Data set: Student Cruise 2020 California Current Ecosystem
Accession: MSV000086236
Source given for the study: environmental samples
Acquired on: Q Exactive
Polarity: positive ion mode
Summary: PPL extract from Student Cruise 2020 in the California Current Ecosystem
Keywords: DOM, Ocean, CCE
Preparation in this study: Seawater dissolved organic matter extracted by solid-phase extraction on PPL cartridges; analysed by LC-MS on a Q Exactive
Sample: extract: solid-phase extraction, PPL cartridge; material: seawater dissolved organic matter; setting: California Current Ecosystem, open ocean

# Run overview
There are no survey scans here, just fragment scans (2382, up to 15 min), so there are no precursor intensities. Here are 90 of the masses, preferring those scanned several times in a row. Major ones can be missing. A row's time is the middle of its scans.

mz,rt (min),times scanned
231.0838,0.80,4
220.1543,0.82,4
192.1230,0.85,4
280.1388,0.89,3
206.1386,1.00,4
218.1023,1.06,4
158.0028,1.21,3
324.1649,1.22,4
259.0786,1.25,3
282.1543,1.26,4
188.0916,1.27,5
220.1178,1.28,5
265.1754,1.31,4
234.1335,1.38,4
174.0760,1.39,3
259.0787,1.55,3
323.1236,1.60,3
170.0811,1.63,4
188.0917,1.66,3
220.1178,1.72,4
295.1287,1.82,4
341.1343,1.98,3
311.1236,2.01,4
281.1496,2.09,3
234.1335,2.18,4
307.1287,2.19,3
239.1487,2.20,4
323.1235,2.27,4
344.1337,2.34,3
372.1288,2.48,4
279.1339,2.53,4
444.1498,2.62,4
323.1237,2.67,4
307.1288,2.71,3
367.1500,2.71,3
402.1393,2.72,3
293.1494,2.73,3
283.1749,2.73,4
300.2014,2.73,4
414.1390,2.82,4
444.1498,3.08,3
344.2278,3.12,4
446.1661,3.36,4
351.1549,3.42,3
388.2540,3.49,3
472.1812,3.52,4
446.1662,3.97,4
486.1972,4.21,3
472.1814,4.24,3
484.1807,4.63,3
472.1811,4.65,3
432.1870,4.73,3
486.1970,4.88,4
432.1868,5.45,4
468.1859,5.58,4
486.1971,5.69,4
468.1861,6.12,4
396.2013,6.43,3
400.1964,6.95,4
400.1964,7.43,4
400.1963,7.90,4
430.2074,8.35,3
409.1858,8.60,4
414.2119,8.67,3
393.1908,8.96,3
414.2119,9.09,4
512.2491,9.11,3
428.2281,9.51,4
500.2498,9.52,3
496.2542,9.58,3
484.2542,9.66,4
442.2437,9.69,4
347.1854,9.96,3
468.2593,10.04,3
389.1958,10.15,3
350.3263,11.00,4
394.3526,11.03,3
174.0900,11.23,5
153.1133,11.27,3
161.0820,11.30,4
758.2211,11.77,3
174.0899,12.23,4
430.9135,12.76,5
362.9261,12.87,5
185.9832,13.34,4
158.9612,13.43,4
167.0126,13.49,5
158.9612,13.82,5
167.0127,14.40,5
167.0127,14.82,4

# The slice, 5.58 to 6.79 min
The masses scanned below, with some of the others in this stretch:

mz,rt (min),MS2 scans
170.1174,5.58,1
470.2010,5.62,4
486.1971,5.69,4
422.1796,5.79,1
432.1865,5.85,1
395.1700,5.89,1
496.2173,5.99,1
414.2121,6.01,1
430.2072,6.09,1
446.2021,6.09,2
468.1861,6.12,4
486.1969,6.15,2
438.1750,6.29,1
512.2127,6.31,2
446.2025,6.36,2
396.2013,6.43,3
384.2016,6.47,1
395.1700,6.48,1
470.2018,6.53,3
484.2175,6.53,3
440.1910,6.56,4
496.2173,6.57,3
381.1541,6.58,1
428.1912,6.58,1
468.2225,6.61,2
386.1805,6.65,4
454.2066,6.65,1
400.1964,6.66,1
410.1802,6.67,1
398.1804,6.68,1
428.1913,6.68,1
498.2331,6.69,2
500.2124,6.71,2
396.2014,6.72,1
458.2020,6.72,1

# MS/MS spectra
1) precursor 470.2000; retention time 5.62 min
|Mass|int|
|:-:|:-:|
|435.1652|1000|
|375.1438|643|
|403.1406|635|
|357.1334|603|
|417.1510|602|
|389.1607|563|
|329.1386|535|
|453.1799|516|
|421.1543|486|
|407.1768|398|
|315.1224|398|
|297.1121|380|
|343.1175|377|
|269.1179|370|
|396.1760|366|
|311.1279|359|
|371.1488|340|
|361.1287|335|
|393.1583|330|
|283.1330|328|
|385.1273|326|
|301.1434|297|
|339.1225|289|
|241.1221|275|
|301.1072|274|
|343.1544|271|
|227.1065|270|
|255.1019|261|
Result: Likely formula C22H28O10 ([M+NH4]+, ion C22H32NO10+). Estimated probability 0.96.
Peak formulas, by exact mass:
435.1652 = C22H27O9+ loss of H2O + NH3
403.1406 = C21H23O8+
389.1607 = C21H25O7+
375.1438 = C20H23O7+
361.1287 = C19H21O7+
357.1334 = C20H21O6+
343.1544 = C20H23O5+
329.1386 = C19H21O5+
311.1279 = C19H19O4+
301.1434 = C18H21O4+
255.1019 = C16H15O3+
241.1221 = C16H17O2+
227.1065 = C15H15O2+

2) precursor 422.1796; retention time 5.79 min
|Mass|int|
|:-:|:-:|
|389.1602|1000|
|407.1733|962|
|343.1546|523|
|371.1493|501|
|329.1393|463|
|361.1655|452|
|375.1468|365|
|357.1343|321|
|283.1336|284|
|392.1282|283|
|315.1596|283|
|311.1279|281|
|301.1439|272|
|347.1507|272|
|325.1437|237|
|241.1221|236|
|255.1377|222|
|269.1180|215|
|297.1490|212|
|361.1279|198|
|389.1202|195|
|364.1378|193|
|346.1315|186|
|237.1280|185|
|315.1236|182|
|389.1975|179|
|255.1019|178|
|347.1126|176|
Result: Likely metal adduct ion. Estimated probability 0.62.

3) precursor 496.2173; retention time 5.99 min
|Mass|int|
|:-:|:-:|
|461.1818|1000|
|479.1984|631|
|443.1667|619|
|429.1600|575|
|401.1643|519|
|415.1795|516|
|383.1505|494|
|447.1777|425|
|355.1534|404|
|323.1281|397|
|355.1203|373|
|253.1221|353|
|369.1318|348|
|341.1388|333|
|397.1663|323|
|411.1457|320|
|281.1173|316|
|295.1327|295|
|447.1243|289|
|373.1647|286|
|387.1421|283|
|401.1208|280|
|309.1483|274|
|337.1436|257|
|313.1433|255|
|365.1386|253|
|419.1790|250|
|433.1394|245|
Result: The ion is C24H34NO10+. A better scan would help confirm this.

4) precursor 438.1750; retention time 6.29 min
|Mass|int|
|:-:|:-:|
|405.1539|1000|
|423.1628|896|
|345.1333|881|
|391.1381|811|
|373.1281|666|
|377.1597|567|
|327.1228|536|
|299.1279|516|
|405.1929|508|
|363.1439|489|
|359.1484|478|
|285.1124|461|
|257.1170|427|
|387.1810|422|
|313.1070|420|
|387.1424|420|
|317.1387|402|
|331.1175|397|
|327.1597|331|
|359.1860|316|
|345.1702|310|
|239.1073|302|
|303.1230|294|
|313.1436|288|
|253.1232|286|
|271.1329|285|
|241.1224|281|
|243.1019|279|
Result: Tentative composition C19H29NNaO9+. Another ion of the same compound would help confirm this. Estimated probability 0.74.
Peak formulas, by exact mass:
391.1381 = C18H24NaO8+ loss of CH5NO
359.1484 = C18H24NaO6+ loss of CH5NO3
345.1333 = C19H21O6+
317.1387 = C18H21O5+
313.1070 = C18H17O5+
303.1230 = C17H19O5+
299.1279 = C18H19O4+
285.1124 = C17H17O4+
271.1329 = C17H19O3+
253.1232 = C17H17O2+
241.1224 = C16H17O2+
239.1073 = C16H15O2+

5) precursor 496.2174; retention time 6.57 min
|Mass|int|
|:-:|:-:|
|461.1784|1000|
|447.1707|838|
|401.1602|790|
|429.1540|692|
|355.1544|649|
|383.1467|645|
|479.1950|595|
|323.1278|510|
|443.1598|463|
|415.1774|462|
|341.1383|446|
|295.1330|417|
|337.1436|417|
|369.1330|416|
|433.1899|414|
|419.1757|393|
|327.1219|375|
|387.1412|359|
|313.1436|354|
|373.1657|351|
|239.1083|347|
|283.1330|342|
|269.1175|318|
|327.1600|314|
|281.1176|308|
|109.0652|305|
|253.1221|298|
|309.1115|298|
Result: Likely formula C24H30O10 ([M+NH4]+, ion C24H34NO10+).

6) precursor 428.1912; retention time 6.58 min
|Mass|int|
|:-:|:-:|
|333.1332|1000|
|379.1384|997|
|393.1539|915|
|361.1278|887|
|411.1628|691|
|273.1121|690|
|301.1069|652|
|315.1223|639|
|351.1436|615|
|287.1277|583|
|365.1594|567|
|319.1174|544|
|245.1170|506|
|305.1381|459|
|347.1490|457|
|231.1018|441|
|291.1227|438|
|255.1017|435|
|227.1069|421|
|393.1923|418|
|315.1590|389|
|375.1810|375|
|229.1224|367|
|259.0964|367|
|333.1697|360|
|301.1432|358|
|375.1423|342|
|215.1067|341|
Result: Likely formula C20H26O9 ([M+NH4]+, ion C20H30NO9+).

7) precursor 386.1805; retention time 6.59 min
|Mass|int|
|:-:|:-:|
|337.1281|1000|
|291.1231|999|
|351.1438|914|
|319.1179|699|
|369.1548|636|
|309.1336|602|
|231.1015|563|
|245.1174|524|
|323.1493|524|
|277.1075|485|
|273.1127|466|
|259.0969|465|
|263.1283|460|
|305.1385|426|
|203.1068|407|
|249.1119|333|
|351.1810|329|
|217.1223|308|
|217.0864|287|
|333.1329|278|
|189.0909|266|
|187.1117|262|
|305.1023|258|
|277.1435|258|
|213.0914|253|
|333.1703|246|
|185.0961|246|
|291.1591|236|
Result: Likely formula C18H24O8 ([M+NH4]+, ion C18H28NO8+). Estimated probability 0.98.
Peak formulas, by exact mass:
369.1548 = C18H25O8+ loss of NH3
351.1438 = C18H23O7+ loss of H2O + NH3
323.1493 = C17H23O6+ loss of CH5NO2
319.1179 = C17H19O6+
309.1336 = C16H21O6+ loss of C2H7NO2
305.1385 = C17H21O5+
305.1023 = C16H17O6+
291.1591 = C17H23O4+ loss of CH5NO4
291.1231 = C16H19O5+
277.1435 = C16H21O4+
277.1075 = C15H17O5+
273.1127 = C16H17O4+
263.1283 = C15H19O4+
259.0969 = C15H15O4+
245.1174 = C15H17O3+
217.1223 = C14H17O2+
203.1068 = C13H15O2+
189.0909 = C12H13O2+
187.1117 = C13H15O+
185.0961 = C13H13O+

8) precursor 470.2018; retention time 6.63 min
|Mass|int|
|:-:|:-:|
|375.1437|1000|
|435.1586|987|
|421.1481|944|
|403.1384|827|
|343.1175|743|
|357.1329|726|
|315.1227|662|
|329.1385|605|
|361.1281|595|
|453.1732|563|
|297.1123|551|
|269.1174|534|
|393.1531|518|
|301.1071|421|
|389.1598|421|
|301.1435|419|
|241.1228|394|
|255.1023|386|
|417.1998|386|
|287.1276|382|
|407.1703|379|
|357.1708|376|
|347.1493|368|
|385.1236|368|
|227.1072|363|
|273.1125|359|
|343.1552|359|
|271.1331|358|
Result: The ion is C22H32NO10+.

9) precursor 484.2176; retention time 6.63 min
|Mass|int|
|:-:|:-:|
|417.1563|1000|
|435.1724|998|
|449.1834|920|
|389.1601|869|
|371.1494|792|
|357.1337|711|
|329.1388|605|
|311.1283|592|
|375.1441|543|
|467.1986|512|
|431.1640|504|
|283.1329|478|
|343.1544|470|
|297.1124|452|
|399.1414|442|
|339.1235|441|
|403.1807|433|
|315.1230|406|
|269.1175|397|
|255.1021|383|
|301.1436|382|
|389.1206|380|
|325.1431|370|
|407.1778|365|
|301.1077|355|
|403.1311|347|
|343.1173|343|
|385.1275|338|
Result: The ion is C23H34NO10+.

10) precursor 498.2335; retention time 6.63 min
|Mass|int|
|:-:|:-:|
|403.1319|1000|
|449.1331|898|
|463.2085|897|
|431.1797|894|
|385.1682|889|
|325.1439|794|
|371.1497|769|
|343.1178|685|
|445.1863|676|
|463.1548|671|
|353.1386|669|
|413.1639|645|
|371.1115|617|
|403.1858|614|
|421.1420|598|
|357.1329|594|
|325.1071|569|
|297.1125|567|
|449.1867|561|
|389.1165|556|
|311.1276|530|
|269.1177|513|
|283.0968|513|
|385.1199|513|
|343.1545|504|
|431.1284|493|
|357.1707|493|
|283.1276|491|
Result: Tentative composition C24H36NO10+. Much of the strong signal is not assigned to this ion.

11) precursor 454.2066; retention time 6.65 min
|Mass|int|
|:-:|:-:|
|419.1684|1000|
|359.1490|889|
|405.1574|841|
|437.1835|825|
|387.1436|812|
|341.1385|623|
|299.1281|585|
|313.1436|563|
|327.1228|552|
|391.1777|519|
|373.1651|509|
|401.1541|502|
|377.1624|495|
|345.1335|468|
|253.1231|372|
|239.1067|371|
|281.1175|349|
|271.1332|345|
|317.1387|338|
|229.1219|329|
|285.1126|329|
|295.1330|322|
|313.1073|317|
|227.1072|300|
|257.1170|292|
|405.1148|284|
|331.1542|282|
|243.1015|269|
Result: Likely formula C22H28O9 ([M+NH4]+, ion C22H32NO9+).

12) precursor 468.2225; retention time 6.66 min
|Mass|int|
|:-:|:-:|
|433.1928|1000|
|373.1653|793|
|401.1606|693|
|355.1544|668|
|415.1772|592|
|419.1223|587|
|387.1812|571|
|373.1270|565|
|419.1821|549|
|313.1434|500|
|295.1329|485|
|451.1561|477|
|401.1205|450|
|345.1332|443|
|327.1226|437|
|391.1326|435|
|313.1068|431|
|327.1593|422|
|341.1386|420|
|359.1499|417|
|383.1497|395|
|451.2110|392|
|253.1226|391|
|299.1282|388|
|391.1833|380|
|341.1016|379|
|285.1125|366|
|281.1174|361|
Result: Likely formula C23H30O9 ([M+NH4]+, ion C23H34NO9+).

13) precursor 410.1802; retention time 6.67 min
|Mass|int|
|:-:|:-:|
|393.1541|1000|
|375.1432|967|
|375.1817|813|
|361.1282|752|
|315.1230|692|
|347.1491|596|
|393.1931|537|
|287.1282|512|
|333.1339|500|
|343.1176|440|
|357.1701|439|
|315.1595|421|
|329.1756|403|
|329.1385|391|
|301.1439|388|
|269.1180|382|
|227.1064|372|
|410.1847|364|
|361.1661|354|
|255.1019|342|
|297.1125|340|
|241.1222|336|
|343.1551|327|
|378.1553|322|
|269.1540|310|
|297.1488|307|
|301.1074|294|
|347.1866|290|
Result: The ion is C20H28NO8+. Estimated probability 0.99.
Peak formulas, by exact mass:
410.1847 = C20H28NO8+ precursor
378.1553 = C19H24NO7+ loss of CH4O
361.1282 = C19H21O7+
347.1491 = C19H23O6+ loss of CH5NO2
343.1176 = C19H19O6+
333.1339 = C18H21O6+ loss of C2H7NO2
329.1385 = C19H21O5+
315.1595 = C19H23O4+ loss of CH5NO4
315.1230 = C18H19O5+
301.1439 = C18H21O4+
301.1074 = C17H17O5+
297.1488 = C19H21O3+
297.1125 = C18H17O4+
287.1282 = C17H19O4+
269.1540 = C18H21O2+
269.1180 = C17H17O3+
241.1222 = C16H17O2+
227.1064 = C15H15O2+

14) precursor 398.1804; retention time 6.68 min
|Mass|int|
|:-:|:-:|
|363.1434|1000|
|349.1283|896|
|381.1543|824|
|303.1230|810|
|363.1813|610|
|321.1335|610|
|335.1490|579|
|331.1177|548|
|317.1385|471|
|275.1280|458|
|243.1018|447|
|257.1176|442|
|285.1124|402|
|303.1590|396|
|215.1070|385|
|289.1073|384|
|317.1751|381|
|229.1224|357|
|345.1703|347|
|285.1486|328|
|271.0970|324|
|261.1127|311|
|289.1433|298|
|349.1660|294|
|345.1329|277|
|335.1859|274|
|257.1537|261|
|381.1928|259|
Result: Likely formula C19H24O8 ([M+NH4]+, ion C19H28NO8+). Estimated probability 0.99.
Peak formulas, by exact mass:
349.1283 = C18H21O7+
335.1490 = C18H23O6+ loss of CH5NO2
331.1177 = C18H19O6+
321.1335 = C17H21O6+ loss of C2H7NO2
317.1385 = C18H21O5+
303.1590 = C18H23O4+ loss of CH5NO4
303.1230 = C17H19O5+
289.1073 = C16H17O5+
285.1486 = C18H21O3+
285.1124 = C17H17O4+
275.1280 = C16H19O4+
271.0970 = C16H15O4+
261.1127 = C15H17O4+
257.1537 = C17H21O2+
257.1176 = C16H17O3+
229.1224 = C15H17O2+
215.1070 = C14H15O2+

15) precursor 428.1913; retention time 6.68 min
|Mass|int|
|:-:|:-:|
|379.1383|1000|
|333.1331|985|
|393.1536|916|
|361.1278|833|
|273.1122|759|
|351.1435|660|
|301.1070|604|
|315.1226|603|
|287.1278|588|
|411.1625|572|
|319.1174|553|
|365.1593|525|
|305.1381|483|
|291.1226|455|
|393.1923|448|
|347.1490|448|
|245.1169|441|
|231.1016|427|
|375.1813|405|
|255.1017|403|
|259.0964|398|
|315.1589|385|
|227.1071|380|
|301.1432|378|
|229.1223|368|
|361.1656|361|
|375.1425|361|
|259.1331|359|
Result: Likely formula C20H26O9 ([M+NH4]+, ion C20H30NO9+).

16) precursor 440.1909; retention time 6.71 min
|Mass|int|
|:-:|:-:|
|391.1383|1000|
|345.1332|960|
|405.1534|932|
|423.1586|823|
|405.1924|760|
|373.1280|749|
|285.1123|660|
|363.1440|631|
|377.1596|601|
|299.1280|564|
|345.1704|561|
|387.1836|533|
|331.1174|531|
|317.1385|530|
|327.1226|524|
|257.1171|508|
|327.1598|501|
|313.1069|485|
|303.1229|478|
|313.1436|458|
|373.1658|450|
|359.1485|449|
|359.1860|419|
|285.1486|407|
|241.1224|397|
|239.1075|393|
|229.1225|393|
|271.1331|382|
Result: Likely formula C21H26O9 ([M+NH4]+, ion C21H30NO9+).

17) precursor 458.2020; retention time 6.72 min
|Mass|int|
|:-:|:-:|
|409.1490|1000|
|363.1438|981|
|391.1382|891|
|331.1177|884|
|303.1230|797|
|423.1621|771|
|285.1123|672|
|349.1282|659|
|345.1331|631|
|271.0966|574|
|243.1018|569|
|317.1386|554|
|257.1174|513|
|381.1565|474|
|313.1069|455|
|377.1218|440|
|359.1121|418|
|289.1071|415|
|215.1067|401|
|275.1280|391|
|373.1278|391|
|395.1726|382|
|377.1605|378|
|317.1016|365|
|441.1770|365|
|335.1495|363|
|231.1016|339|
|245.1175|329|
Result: Likely formula C21H28O10 ([M+NH4]+, ion C21H32NO10+).

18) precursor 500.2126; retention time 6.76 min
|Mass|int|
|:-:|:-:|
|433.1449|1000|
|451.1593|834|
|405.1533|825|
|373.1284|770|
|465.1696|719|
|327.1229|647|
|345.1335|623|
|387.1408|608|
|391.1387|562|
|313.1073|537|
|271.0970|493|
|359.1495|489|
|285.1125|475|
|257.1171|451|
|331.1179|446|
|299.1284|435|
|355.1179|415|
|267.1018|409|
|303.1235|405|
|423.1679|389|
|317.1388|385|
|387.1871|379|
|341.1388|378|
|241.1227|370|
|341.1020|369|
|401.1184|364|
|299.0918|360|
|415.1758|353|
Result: The ion is C23H34NO11+.

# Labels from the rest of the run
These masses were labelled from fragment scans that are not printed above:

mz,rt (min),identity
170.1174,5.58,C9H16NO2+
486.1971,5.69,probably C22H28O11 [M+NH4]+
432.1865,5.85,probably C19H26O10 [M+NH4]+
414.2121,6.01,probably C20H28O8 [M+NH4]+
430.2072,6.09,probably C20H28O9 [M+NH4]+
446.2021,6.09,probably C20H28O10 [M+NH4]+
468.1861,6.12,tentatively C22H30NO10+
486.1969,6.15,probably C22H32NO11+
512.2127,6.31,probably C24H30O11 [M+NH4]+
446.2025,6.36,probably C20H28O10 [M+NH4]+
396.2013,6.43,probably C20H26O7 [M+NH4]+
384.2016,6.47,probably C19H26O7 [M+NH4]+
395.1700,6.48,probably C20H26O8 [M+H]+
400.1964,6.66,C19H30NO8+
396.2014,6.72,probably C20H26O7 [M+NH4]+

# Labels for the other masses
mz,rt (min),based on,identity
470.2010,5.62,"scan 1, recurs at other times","probably C22H28O10 [M+NH4]+ (perhaps background, or a peak's tail)"
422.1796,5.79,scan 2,probably a metal adduct ion
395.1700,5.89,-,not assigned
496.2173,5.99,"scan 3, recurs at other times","probably C24H34NO10+ (perhaps background, or a peak's tail)"
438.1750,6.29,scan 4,tentatively C19H29NNaO9+
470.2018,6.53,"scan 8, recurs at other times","probably C22H32NO10+ (perhaps background, or a peak's tail)"
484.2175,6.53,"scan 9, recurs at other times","probably C23H34NO10+ (perhaps background, or a peak's tail)"
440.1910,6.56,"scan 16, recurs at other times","probably C21H26O9 [M+NH4]+ (perhaps background, or a peak's tail)"
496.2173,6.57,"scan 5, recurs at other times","probably C24H30O10 [M+NH4]+ (perhaps background, or a peak's tail)"
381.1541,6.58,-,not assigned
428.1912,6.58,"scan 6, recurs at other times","probably C20H26O9 [M+NH4]+ (perhaps background, or a peak's tail)"
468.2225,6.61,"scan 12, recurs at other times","probably C23H30O9 [M+NH4]+ (perhaps background, or a peak's tail)"
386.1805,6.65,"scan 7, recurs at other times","probably C18H24O8 [M+NH4]+ (perhaps background, or a peak's tail)"
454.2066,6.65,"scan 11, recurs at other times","probably C22H28O9 [M+NH4]+ (perhaps background, or a peak's tail)"
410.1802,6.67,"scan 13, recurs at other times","C20H28NO8+ (perhaps background, or a peak's tail)"
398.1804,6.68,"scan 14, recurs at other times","probably C19H24O8 [M+NH4]+ (perhaps background, or a peak's tail)"
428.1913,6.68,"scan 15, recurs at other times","probably C20H26O9 [M+NH4]+ (perhaps background, or a peak's tail)"
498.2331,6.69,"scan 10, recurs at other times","tentatively C24H36NO10+ (the spectrum may be mixed) (perhaps background, or a peak's tail)"
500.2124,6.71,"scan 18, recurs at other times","probably C23H34NO11+ (perhaps background, or a peak's tail)"
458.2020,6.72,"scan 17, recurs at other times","probably C21H28O10 [M+NH4]+ (perhaps background, or a peak's tail)"